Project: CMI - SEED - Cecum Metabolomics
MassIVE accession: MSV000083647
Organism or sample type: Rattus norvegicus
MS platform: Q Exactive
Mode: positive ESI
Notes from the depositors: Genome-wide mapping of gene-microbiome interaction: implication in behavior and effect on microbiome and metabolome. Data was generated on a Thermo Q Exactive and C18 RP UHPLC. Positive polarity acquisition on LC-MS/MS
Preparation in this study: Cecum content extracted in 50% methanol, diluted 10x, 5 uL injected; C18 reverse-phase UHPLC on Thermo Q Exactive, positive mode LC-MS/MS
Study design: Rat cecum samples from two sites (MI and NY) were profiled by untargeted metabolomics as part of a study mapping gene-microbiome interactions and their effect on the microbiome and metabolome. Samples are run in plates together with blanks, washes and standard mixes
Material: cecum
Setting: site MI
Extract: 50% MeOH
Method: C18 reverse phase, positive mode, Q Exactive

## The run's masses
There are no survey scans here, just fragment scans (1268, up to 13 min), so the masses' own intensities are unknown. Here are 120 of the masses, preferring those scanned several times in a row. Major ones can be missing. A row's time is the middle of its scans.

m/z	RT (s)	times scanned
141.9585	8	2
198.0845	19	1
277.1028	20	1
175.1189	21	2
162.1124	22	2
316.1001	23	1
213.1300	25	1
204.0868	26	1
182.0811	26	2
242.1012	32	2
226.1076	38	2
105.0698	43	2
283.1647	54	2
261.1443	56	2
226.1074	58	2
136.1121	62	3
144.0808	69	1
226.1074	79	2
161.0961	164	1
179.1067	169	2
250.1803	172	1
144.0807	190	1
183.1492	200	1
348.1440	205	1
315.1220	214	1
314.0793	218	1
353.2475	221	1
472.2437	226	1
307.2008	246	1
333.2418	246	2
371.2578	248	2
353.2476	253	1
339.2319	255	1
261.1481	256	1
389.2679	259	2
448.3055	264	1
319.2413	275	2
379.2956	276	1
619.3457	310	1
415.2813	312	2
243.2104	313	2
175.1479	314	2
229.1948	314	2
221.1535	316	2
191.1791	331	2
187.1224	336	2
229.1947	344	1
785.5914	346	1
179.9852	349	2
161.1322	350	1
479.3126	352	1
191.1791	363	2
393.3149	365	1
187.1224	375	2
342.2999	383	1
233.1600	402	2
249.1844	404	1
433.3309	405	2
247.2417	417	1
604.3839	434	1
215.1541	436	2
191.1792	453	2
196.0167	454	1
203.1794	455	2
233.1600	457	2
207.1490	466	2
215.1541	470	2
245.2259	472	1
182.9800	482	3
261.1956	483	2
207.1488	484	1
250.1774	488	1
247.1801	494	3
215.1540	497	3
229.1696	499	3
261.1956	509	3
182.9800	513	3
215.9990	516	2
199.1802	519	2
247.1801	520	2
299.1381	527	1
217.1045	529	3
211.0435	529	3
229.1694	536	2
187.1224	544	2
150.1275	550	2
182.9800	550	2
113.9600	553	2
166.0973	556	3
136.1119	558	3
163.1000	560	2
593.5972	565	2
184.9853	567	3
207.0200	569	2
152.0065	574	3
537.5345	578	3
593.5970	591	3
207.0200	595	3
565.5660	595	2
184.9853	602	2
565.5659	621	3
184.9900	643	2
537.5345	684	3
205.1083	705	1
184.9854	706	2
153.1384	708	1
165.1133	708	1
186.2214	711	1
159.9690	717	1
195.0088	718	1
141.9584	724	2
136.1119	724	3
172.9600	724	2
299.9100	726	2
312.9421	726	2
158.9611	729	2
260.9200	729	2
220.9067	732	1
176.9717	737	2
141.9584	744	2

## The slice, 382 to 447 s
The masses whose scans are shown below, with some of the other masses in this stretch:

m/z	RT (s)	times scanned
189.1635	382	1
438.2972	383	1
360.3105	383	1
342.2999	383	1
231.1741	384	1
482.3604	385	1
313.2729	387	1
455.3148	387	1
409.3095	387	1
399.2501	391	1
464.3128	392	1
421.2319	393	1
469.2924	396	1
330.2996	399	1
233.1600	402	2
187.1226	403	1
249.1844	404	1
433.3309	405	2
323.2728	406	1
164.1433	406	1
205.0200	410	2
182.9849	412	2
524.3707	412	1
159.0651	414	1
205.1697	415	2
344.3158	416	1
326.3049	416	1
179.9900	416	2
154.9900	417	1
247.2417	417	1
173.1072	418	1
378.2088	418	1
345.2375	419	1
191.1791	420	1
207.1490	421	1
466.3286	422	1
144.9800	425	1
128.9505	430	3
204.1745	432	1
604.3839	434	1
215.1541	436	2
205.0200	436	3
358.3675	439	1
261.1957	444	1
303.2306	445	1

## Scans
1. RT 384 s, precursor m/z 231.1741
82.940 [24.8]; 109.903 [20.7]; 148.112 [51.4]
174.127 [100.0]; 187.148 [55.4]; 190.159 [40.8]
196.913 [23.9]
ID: The ion is C16H23O+. This scan alone may not settle the call. Some main peaks are unassigned, so the spectrum may be mixed.

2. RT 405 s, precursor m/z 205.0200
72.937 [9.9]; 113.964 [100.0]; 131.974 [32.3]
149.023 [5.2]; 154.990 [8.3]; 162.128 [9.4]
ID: Likely inorganic or metal-containing ion.

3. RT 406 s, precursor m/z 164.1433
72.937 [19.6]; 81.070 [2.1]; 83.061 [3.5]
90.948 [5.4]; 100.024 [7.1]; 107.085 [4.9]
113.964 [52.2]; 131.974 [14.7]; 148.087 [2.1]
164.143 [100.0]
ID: Likely inorganic or metal-containing ion. This scan alone may not settle the call.

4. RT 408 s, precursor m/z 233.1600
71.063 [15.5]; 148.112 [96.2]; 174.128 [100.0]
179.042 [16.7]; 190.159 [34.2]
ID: Formula: undetermined. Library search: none.

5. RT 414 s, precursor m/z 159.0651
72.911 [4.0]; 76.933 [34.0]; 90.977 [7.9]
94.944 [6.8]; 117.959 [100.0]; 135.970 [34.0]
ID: Likely inorganic or metal-containing ion.

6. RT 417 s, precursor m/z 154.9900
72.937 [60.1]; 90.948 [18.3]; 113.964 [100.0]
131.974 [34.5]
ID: Likely inorganic or metal-containing ion.

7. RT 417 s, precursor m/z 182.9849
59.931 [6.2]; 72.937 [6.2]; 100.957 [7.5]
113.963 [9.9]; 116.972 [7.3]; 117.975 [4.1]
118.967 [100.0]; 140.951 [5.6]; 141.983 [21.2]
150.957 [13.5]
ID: Likely inorganic or metal-containing ion.

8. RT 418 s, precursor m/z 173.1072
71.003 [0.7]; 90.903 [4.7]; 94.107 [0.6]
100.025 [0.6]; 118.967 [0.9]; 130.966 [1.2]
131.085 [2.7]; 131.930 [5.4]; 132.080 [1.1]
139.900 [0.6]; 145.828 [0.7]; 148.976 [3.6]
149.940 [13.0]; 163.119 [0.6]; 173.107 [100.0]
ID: Likely inorganic or metal-containing ion. This scan alone may not settle the call.

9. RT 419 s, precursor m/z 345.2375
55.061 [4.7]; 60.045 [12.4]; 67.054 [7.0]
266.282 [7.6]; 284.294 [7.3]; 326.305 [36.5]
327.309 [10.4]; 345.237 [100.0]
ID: Best ion formula, uncertain: C17H33N2O5+. This scan alone may not settle the call.

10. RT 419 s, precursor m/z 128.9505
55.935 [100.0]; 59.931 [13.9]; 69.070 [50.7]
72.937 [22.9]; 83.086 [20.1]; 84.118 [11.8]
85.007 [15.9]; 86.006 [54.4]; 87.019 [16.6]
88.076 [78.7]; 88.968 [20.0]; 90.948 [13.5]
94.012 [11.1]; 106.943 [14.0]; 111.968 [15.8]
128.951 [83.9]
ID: Probably not a sample metabolite as such: iron adduct ion, FeC2H3NO2+. This scan alone may not settle the call.

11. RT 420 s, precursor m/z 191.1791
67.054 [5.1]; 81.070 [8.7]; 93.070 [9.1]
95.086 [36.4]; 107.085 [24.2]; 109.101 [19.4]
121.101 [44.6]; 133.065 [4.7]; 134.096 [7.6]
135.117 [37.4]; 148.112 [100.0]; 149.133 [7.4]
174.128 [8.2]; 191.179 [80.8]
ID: The ion is C14H23+.
Peak assignments: 67.054 C5H7+ loss of C9H16; 81.070 C6H9+ loss of C8H14; 93.070 C7H9+ loss of C7H14; 95.086 C7H11+ loss of C7H12; 107.085 C8H11+ loss of C6H12; 109.101 C8H13+ loss of C6H10; 121.101 C9H13+ loss of C5H10; 135.117 C10H15+ loss of C4H8; 149.133 C11H17+ loss of C3H6; 191.179 precursor

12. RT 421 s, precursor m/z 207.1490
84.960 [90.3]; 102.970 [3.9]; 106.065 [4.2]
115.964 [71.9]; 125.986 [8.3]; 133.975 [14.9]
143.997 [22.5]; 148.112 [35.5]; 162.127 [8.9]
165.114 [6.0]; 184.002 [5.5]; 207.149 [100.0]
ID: By mass alone: 162.127 C11H16N+, 148.112 C10H14N+. Formula: undetermined. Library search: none.

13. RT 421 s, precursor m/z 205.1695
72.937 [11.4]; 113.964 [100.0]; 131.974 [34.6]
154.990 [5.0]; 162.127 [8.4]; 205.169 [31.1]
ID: Best ion formula, uncertain: C13H21N2+. The call may need more than this one scan. Some main peaks are unassigned, so the spectrum may be mixed.

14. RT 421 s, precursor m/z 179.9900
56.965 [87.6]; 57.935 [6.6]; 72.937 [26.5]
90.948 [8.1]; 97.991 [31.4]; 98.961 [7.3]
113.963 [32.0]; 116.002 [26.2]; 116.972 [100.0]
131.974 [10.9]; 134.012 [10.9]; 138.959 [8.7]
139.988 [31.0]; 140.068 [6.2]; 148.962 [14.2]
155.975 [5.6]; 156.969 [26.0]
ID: Likely inorganic or metal-containing ion.

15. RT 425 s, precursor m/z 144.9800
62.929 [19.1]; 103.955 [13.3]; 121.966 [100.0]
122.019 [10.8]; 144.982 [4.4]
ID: Likely inorganic or metal-containing ion.

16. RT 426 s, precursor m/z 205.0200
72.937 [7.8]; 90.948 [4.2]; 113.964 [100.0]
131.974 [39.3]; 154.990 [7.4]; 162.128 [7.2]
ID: Likely inorganic or metal-containing ion.

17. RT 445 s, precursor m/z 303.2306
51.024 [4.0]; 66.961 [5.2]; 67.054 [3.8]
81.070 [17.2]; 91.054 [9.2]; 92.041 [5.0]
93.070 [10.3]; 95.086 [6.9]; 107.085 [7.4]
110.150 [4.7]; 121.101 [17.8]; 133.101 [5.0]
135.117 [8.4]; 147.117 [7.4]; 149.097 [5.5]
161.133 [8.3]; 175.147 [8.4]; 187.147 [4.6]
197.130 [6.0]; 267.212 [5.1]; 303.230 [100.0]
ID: The ion is C20H31O2+.
Peak assignments: 67.054 C5H7+; 81.070 C6H9+; 91.054 C7H7+; 93.070 C7H9+; 95.086 C7H11+; 107.085 C8H11+ loss of C12H20O2; 121.101 C9H13+ loss of C11H18O2; 133.101 C10H13+ loss of C10H18O2; 135.117 C10H15+ loss of C10H16O2; 147.117 C11H15+ loss of C9H16O2; 149.097 C10H13O+ loss of C10H18O; 161.133 C12H17+ loss of C8H14O2; 175.147 C13H19+ loss of C7H12O2; 267.212 C20H27+ loss of 2 H2O; 303.230 precursor

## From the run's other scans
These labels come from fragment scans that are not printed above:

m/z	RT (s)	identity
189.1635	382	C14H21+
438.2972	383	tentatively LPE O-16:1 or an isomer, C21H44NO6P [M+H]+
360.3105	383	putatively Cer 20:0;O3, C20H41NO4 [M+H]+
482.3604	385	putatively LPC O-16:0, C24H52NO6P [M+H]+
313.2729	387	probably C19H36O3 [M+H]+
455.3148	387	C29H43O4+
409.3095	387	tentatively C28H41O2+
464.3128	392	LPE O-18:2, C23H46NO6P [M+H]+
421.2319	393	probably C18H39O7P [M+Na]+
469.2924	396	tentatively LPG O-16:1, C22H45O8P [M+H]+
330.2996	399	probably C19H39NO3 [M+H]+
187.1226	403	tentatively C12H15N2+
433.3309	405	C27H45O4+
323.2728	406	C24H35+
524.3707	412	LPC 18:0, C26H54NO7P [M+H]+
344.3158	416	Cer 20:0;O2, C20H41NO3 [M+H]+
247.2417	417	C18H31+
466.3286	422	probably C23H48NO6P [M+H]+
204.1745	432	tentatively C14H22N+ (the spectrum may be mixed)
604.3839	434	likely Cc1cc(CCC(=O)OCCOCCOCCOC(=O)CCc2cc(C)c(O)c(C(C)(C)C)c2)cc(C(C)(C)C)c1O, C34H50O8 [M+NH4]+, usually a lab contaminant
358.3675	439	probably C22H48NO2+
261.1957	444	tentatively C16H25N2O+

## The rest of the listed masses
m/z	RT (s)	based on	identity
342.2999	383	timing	probably [M+H-H2O]+ of the molecule that gives 360.3105 (putatively Cer 20:0;O3)
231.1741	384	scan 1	probably C16H23O+ (the spectrum may be mixed)
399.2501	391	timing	probably [M+H]+ of the molecule that gives 421.2319 (C18H39O7P)
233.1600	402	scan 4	unassigned
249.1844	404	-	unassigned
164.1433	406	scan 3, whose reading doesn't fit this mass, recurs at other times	unassigned (perhaps background, or a peak's tail)
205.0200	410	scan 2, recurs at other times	probably an inorganic or metal-containing ion (perhaps background, or a peak's tail)
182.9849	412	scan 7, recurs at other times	probably an inorganic or metal-containing ion (perhaps background, or a peak's tail)
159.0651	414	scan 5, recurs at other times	probably an inorganic or metal-containing ion (perhaps background, or a peak's tail)
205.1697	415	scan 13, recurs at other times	tentatively C13H21N2+ (the spectrum may be mixed) (perhaps background, or a peak's tail)
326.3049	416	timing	probably [M+H-H2O]+ of the molecule that gives 344.3158 (Cer 20:0;O2)
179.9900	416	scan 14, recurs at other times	probably an inorganic or metal-containing ion (perhaps background, or a peak's tail)
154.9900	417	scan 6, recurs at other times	probably an inorganic or metal-containing ion (perhaps background, or a peak's tail)
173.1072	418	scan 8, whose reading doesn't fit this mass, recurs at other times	unassigned (perhaps background, or a peak's tail)
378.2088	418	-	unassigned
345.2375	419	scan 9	tentatively C17H33N2O5+
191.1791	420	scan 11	C14H23+
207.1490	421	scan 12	unassigned
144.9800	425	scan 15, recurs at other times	probably an inorganic or metal-containing ion (perhaps background, or a peak's tail)
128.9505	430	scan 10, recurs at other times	probably an iron adduct ion (perhaps background, or a peak's tail)
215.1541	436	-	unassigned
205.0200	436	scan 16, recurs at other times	probably an inorganic or metal-containing ion (perhaps background, or a peak's tail)
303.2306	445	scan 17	C20H31O2+

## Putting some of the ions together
- At 383 s, 2 masses probably come from one molecule, putatively Cer 20:0;O3 (C20H41NO4): 360.3105 [M+H]+ and 342.2999 [M+H-H2O]+.
- At 393 s, 2 masses probably come from one molecule, C18H39O7P: 421.2319 [M+Na]+ and 399.2501 [M+H]+.
- At 416 s, 2 masses probably come from one molecule, Cer 20:0;O2 (C20H41NO3): 344.3158 [M+H]+ and 326.3049 [M+H-H2O]+.